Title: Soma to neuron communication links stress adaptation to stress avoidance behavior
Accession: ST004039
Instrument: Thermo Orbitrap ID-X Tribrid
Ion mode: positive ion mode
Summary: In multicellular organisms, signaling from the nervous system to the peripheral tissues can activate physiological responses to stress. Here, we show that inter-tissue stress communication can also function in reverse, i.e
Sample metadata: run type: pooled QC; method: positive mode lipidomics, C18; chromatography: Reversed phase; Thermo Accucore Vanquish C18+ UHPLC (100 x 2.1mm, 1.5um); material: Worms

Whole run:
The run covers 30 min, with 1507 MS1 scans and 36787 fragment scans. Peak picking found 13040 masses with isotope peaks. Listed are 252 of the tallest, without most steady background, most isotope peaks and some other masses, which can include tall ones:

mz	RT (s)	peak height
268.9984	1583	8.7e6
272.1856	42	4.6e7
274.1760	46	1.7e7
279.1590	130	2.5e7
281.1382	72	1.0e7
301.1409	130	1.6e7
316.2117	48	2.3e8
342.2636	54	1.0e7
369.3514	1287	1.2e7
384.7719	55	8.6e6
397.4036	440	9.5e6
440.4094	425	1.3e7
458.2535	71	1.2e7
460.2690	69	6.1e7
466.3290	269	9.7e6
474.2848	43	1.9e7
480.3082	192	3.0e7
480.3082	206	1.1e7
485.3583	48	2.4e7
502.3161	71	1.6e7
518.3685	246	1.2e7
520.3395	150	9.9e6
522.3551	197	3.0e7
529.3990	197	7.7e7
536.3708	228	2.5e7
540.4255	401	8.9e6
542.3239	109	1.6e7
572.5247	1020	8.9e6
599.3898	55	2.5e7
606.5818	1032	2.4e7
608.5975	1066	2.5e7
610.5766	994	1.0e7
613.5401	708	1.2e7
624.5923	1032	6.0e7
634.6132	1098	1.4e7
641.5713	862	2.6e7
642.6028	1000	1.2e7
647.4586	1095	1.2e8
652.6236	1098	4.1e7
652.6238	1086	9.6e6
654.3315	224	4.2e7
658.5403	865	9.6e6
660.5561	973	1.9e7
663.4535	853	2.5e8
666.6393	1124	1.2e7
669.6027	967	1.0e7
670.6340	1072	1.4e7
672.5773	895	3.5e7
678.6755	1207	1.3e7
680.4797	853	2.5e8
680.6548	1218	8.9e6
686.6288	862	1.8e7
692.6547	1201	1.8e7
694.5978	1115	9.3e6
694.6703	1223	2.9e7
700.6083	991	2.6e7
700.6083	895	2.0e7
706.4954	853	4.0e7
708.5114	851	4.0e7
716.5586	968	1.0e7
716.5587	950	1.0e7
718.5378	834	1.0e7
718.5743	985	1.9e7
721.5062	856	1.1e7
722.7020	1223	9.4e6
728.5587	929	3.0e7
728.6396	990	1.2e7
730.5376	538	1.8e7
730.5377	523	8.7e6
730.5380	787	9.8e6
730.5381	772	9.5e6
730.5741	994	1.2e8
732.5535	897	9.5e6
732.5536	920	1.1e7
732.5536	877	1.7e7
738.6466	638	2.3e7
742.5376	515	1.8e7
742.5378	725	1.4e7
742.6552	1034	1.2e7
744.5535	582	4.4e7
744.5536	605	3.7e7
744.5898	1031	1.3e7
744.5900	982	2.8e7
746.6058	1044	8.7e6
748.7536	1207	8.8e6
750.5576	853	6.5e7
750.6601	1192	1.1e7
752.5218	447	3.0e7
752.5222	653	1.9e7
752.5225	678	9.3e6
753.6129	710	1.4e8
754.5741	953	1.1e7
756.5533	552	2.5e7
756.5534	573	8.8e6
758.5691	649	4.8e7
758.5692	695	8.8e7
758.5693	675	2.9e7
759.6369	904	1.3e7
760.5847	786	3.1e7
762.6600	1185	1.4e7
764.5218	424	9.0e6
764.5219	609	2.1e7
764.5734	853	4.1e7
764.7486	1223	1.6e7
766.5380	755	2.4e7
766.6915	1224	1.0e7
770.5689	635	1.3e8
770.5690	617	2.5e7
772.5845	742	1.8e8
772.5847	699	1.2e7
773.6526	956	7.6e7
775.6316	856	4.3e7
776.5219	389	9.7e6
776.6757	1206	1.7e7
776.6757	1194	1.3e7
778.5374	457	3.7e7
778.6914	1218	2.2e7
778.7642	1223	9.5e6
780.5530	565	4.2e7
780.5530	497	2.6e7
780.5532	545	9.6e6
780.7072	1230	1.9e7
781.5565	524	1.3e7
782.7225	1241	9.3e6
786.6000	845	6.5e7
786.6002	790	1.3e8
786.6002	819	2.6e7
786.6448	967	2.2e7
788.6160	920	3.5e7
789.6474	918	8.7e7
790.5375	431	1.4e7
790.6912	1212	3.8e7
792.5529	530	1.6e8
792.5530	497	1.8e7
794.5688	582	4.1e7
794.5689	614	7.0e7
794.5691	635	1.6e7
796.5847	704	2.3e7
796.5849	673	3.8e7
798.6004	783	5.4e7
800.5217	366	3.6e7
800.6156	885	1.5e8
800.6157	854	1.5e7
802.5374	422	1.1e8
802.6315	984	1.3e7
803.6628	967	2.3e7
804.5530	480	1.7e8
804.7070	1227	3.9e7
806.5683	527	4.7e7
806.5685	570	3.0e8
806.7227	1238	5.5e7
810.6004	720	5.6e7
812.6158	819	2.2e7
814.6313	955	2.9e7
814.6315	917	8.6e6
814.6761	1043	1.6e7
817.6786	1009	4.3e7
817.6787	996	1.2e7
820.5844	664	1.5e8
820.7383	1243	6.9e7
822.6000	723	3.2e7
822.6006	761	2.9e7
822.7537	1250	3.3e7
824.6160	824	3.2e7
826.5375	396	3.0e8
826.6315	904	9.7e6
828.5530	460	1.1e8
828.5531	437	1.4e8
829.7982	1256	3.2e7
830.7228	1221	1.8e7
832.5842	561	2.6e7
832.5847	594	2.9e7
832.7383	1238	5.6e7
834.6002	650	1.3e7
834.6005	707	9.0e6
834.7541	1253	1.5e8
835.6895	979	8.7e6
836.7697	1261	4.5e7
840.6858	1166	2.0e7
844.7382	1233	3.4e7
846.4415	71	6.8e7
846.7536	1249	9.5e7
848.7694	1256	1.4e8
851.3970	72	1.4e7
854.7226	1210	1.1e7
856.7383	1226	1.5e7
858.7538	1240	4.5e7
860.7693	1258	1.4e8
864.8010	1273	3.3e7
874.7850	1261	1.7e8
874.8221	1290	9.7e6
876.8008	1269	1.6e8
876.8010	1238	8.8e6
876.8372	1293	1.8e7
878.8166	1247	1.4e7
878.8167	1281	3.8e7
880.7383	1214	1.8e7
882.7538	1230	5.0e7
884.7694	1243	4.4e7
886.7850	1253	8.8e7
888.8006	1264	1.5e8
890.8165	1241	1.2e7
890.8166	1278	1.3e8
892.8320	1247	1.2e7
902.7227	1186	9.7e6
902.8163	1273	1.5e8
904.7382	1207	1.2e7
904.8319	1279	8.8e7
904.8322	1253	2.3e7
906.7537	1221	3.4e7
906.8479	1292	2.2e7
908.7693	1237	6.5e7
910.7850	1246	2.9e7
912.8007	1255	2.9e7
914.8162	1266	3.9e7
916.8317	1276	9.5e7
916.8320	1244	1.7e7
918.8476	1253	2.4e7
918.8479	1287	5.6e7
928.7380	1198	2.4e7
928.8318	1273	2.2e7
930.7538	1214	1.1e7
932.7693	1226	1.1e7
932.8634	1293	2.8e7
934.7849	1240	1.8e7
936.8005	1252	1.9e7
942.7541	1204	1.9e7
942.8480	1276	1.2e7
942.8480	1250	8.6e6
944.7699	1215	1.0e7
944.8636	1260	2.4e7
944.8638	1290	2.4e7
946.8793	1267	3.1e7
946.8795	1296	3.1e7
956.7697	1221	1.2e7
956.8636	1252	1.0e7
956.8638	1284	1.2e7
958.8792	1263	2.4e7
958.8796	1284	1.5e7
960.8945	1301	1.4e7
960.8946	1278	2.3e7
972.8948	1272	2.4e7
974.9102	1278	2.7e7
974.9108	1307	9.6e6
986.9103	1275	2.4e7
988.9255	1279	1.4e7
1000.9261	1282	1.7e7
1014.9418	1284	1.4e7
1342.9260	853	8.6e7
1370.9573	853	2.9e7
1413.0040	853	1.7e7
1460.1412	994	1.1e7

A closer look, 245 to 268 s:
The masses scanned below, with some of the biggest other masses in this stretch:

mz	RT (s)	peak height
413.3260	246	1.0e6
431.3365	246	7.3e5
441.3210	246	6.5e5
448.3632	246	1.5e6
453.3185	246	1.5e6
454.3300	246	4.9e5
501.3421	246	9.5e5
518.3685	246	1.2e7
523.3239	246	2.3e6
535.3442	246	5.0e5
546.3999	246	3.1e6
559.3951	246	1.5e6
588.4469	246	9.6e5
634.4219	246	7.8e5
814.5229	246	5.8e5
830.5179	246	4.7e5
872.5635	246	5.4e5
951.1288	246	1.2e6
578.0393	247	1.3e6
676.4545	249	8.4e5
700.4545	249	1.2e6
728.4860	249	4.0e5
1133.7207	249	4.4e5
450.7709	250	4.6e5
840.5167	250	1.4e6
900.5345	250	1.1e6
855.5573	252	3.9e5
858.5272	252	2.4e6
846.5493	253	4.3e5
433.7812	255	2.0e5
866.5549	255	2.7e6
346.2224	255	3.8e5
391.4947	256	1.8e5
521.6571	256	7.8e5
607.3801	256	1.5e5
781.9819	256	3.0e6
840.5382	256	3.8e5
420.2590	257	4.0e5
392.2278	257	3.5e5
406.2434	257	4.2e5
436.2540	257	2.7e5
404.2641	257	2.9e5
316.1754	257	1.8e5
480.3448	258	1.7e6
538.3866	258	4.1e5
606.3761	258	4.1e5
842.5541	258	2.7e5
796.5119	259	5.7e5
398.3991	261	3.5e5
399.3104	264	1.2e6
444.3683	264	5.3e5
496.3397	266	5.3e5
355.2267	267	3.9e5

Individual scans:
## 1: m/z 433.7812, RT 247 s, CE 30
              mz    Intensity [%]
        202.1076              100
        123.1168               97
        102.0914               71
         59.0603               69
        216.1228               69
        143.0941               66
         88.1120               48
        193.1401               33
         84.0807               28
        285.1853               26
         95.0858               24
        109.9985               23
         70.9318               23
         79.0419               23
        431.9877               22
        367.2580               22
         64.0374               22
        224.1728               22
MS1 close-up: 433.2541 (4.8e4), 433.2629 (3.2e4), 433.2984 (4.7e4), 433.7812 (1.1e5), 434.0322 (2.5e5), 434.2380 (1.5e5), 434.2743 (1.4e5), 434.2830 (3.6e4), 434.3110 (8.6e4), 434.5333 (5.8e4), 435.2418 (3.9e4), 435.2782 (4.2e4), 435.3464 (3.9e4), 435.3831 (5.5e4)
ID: Small ions: 123.1168 C9H15+, 102.0914 C5H12NO+, 88.1120 C5H14N+, 84.0807 C5H10N+, 59.0603 C2H7N2+. Possible markers: 84.0807 (lysine or pipecolate immonium). Formula: undetermined. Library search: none. The spectrum may be mixed.

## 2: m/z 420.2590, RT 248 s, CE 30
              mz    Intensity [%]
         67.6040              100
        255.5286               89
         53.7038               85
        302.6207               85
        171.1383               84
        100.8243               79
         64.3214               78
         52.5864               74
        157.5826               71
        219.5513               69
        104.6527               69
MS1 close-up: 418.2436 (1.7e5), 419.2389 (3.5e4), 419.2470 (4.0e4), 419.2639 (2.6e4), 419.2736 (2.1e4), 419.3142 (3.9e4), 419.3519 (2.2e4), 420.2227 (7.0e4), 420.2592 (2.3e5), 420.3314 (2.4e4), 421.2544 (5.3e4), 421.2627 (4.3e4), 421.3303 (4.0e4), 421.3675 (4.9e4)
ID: Ion formula probably C20H38NO8+. A better scan would help confirm this. Much of the strong signal is not assigned to this ion.

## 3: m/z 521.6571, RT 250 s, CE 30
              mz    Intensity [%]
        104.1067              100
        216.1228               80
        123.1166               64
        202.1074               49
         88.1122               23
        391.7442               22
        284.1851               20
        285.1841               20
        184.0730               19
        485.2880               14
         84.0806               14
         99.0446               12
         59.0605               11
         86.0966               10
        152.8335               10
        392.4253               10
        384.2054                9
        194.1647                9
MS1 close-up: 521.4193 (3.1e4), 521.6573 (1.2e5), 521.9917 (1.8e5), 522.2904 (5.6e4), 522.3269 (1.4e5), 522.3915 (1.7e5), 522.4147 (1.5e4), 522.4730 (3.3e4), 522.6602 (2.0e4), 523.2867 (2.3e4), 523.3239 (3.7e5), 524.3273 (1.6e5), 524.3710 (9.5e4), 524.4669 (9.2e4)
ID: Small ions: 123.1166 C9H15+, 104.1067 C5H14NO+, 88.1122 C5H14N+, 86.0966 C5H12N+, 84.0806 C5H10N+, 59.0605 C2H7N2+. Possible markers: 104.1067 (choline). Formula: undetermined. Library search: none. The spectrum may be mixed.

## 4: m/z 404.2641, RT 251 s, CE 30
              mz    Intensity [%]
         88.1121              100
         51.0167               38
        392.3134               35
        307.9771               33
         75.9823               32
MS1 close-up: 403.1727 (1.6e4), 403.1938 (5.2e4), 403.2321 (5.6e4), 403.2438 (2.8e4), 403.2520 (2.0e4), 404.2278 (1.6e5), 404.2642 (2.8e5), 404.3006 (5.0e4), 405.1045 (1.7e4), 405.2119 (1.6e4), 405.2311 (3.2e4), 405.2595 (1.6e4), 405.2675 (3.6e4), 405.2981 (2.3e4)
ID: Ion formula probably C20H38NO7+. A better scan would help confirm this. Much of the strong signal is not assigned to this ion.

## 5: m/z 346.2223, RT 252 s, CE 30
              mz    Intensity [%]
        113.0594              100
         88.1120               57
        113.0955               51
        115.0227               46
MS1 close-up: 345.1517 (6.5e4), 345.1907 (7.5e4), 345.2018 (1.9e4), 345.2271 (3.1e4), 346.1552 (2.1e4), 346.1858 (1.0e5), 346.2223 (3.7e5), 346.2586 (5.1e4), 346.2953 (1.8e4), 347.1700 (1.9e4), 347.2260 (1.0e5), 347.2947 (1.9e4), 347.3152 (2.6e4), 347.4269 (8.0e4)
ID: Ion formula probably C17H32NO6+. Confidence 0.85.
Peak assignments: 113.0955 C7H13O+ | 113.0594 C6H9O2+ | 88.1120 C5H14N+

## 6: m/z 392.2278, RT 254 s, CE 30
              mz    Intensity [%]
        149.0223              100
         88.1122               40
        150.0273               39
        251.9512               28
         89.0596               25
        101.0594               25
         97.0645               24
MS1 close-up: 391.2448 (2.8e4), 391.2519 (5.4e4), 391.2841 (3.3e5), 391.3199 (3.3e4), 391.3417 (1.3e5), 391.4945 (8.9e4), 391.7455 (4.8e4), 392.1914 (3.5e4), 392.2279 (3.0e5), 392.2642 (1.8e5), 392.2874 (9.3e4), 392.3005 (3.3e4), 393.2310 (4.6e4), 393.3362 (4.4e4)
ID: Ion formula probably C18H34NO8+. A better scan would help confirm this. Confidence 0.73. The spectrum may be mixed.
Peak assignments: 149.0223 C8H5O3+ | 101.0594 C5H9O2+ | 97.0645 C6H9O+ | 89.0596 C4H9O2+ | 88.1122 C5H14N+

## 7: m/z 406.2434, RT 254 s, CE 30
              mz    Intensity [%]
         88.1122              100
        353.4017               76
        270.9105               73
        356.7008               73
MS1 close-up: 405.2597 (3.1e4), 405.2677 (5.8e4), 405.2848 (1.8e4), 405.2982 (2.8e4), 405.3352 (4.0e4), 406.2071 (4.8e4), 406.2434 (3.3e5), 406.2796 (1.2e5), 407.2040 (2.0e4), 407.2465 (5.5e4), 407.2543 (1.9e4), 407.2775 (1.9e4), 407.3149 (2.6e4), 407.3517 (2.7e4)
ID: Ion formula probably C19H36NO8+. A better scan would help confirm this. Much of the strong signal is not assigned to this ion.

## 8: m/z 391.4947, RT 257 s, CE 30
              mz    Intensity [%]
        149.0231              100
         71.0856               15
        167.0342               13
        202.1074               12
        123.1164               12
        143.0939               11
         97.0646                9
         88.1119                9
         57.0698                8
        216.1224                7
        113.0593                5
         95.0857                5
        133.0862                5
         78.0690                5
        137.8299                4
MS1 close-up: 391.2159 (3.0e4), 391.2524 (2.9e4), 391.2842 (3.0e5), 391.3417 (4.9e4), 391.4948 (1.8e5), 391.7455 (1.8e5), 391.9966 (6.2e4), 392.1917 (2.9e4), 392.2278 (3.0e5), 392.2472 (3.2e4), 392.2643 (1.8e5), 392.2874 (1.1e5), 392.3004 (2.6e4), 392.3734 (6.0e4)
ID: Small ions: 123.1164 C9H15+, 113.0593 C6H9O2+, 97.0646 C6H9O+, 95.0857 C7H11+, 88.1119 C5H14N+, 71.0856 C5H11+, 57.0698 C4H9+. Formula: undetermined. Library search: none. The spectrum may be mixed.

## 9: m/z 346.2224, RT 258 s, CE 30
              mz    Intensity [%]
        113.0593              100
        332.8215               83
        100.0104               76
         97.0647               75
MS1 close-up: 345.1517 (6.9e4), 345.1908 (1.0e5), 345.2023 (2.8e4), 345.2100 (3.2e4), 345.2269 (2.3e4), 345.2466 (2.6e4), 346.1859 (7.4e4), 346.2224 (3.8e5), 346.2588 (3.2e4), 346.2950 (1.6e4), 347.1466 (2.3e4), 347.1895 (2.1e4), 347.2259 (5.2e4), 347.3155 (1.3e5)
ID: Ion formula probably C17H32NO6+. Confidence 0.50.
Peak assignments: 113.0593 C6H9O2+ | 97.0647 C6H9O+

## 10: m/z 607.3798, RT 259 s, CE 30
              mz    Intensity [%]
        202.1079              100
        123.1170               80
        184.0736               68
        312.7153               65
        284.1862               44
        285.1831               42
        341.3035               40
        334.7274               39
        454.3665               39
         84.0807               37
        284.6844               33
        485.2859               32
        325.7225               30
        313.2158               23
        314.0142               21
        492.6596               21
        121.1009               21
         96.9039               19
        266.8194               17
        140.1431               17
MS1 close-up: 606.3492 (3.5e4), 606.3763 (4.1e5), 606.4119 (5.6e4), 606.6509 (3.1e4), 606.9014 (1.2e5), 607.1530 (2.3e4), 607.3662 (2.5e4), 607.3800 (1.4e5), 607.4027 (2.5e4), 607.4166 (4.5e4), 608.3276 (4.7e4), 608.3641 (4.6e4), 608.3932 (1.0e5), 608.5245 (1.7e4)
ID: Small ions: 140.1431 C9H18N+, 123.1170 C9H15+, 121.1009 C9H13+, 84.0807 C5H10N+. Possible markers: 84.0807 (lysine or pipecolate immonium). Formula: undetermined. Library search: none. The spectrum may be mixed.

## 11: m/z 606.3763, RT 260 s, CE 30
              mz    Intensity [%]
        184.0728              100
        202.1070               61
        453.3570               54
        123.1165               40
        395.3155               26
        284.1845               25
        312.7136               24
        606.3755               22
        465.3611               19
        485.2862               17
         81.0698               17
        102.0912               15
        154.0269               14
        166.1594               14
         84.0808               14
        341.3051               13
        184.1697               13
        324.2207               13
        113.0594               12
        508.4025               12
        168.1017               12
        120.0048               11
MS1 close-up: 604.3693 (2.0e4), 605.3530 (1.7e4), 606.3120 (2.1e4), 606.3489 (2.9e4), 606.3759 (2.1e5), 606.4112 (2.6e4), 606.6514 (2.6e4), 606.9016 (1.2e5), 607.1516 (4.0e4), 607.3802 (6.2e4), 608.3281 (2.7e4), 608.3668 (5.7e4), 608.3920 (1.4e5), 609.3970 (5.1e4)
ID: Ion formula probably C30H57NO9P+. The call may need more than this one scan. Confidence 0.82. The spectrum may be mixed.
Peak assignments: 606.3755 C30H57NO9P+ (precursor) | 485.2862 C22H46O9P+ | 453.3570 C27H49O5+ | 395.3155 C24H43O4+ | 341.3051 C21H41O3+ | 284.1845 C15H26NO4+ | 202.1070 C9H16NO4+ | 184.1697 C11H22NO+ | 184.0728 C5H15NO4P+ | 168.1017 C9H14NO2+ | 166.1594 C11H20N+ | 154.0269 C3H9NO4P+ | 123.1165 C9H15+ | 113.0594 C6H9O2+ | 102.0912 C5H12NO+ | 84.0808 C5H10N+ | 81.0698 C6H9+

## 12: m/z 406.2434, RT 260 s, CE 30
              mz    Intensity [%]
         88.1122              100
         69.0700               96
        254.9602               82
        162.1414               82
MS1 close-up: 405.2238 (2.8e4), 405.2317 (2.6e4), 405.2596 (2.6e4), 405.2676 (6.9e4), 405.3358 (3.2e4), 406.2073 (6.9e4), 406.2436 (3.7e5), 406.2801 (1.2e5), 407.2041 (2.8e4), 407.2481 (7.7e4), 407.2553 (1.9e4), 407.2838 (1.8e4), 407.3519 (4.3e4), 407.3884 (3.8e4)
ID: Ion formula probably C19H36NO8+. A better scan would help confirm this. Confidence 0.75.
Peak assignments: 69.0700 C5H9+

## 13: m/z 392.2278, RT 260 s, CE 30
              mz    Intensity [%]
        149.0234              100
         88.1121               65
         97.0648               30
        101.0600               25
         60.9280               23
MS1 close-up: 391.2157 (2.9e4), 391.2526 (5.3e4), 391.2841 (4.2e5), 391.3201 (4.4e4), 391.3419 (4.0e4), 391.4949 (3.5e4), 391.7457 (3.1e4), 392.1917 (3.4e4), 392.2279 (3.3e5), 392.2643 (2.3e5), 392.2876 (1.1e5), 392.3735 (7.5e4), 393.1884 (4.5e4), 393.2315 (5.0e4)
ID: Ion formula probably C18H34NO8+. This ion alone may not settle the call. Confidence 0.67. The spectrum may be mixed.
Peak assignments: 149.0234 C8H5O3+ | 101.0600 C5H9O2+ | 97.0648 C6H9O+ | 88.1121 C5H14N+

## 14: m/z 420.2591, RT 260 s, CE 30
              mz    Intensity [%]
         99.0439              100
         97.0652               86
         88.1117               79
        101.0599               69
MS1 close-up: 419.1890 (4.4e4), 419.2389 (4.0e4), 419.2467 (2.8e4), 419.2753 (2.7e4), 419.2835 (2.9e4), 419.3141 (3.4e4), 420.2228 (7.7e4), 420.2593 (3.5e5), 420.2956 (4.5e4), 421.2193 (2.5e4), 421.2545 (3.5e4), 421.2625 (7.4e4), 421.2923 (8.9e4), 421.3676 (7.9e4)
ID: Ion formula probably C20H38NO8+. Confidence 0.71.
Peak assignments: 101.0599 C5H9O2+ | 99.0439 C5H7O2+ | 97.0652 C6H9O+ | 88.1117 C5H14N+

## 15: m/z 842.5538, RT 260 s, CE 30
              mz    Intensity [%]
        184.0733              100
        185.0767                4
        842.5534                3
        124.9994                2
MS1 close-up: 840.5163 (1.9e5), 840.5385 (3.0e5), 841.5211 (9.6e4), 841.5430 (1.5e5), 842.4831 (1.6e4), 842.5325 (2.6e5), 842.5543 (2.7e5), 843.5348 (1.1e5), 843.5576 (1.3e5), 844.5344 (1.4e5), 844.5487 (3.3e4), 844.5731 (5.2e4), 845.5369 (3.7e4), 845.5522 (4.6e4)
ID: Ion formula probably C45H81NO11P+. Confidence 0.58. The spectrum may be mixed.
Peak assignments: 842.5534 C45H81NO11P+ (precursor) | 184.0733 C5H15NO4P+

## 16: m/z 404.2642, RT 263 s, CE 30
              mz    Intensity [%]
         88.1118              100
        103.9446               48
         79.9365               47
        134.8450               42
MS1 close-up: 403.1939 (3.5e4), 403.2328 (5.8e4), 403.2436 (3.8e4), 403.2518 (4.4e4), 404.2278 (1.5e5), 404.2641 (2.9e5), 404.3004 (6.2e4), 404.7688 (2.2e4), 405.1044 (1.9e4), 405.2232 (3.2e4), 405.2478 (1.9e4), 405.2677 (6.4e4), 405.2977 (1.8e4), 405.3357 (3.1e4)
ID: Ion formula probably C20H38NO7+. A better scan would help confirm this. Much of the strong signal is not assigned to this ion.

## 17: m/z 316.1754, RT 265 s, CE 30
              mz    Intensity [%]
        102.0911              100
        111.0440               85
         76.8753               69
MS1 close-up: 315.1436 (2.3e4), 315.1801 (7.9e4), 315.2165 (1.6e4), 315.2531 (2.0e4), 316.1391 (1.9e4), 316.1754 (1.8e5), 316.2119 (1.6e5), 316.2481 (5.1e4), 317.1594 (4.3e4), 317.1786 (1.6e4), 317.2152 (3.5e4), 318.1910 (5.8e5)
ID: Composition C15H26NO6+; not identified further. A better scan would help confirm this. Confidence 0.90. The spectrum may be mixed.
Peak assignments: 111.0440 C6H7O2+ | 102.0911 C5H12NO+

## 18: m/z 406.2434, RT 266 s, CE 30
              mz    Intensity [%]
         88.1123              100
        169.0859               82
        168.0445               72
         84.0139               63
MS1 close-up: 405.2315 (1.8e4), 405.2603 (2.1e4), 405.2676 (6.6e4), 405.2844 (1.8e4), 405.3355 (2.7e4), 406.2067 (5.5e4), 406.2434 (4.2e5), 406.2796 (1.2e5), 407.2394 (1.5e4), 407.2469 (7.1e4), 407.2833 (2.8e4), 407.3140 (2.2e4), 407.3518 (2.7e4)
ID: Ion formula probably C19H36NO8+. A better scan would help confirm this. Confidence 0.75.
Peak assignments: 169.0859 C9H13O3+ | 168.0445 C11H6NO+

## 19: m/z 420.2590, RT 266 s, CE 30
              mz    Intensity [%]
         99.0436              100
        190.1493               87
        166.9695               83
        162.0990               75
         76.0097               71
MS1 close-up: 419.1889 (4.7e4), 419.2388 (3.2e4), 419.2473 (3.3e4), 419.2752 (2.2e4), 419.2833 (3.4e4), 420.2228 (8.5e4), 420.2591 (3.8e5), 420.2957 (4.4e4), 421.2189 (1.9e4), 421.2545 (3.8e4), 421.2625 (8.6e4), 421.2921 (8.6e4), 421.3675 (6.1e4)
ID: Ion formula probably C20H38NO8+. A better scan would help confirm this. Much of the strong signal is not assigned to this ion.

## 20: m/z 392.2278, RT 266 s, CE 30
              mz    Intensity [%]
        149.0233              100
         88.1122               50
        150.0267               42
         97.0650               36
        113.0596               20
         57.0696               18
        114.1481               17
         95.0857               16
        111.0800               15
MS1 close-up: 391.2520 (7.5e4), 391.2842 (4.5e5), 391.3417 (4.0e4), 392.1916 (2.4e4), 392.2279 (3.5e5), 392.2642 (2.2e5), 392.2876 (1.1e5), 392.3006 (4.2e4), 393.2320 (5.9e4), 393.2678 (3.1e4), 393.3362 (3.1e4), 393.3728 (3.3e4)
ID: Ion formula probably C18H34NO8+. This ion alone may not settle the call. Confidence 0.73. The spectrum may be mixed.
Peak assignments: 149.0233 C8H5O3+ | 113.0596 C6H9O2+ | 111.0800 C7H11O+ | 97.0650 C6H9O+ | 95.0857 C7H11+ | 88.1122 C5H14N+ | 57.0696 C4H9+

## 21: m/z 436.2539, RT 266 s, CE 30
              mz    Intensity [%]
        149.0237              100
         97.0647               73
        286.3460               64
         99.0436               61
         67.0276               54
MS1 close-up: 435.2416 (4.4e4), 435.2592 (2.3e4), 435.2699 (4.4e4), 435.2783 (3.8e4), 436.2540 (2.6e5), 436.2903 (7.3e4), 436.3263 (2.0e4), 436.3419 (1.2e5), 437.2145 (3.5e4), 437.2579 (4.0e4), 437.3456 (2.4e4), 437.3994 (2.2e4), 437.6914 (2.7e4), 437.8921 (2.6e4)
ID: Ion formula probably C20H38NO9+. The call may need more than this one scan. Confidence 0.66.
Peak assignments: 149.0237 C8H5O3+ | 99.0436 C5H7O2+ | 97.0647 C6H9O+

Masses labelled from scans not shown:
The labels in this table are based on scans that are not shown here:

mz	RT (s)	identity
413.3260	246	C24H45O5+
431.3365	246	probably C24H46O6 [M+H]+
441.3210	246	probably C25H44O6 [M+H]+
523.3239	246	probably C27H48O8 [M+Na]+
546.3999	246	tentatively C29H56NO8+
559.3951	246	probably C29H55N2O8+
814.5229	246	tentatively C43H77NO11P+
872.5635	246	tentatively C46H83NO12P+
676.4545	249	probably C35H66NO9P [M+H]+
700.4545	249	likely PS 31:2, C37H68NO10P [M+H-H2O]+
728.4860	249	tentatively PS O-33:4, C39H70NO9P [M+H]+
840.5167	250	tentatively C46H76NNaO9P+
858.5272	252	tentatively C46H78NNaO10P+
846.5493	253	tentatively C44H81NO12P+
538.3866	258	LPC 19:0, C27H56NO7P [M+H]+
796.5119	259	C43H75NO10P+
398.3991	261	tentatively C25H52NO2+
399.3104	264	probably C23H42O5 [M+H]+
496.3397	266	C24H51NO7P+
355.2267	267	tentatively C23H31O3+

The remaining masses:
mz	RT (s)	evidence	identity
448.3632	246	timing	probably [M+NH4]+ of the molecule that gives 431.3365 (C24H46O6)
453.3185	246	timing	probably [M+Na]+ of the molecule that gives 431.3365 (C24H46O6)
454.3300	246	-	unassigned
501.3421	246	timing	probably [M+H]+ of the molecule that gives 523.3239 (C27H48O8)
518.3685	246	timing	probably [M+NH4]+ of the molecule that gives 523.3239 (C27H48O8)
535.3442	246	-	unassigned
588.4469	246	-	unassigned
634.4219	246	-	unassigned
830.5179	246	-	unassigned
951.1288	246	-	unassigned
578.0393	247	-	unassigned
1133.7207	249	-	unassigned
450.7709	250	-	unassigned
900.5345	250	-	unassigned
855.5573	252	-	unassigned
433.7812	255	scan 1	unassigned
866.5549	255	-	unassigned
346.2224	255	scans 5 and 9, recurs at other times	tentatively C17H32NO6+ (perhaps background, or a peak's tail)
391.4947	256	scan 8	unassigned
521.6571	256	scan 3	unassigned
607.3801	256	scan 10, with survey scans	probably an isotope peak of 606.3761
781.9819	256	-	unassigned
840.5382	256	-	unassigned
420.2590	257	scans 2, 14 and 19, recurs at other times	tentatively C20H38NO8+ (the spectrum may be mixed) (perhaps background, or a peak's tail)
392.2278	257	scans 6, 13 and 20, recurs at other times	tentatively C18H34NO8+ (the spectrum may be mixed) (perhaps background, or a peak's tail)
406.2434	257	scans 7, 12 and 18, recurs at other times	tentatively C19H36NO8+ (the spectrum may be mixed) (perhaps background, or a peak's tail)
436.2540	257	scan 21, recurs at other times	tentatively C20H38NO9+ (perhaps background, or a peak's tail)
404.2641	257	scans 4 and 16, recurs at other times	tentatively C20H38NO7+ (the spectrum may be mixed) (perhaps background, or a peak's tail)
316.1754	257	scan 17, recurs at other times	probably C15H26NO6+ (the spectrum may be mixed) (perhaps background, or a peak's tail)
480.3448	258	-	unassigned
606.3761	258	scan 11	tentatively C30H57NO9P+ (the spectrum may be mixed)
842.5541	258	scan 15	tentatively C45H81NO11P+ (the spectrum may be mixed)
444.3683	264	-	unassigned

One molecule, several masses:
- At 246 s, 3 masses probably come from one molecule, C27H48O8: 523.3239 [M+Na]+, 501.3421 [M+H]+ and 518.3685 [M+NH4]+.
- At 246 s, 3 masses probably come from one molecule, C24H46O6: 431.3365 [M+H]+, 453.3185 [M+Na]+ and 448.3632 [M+NH4]+.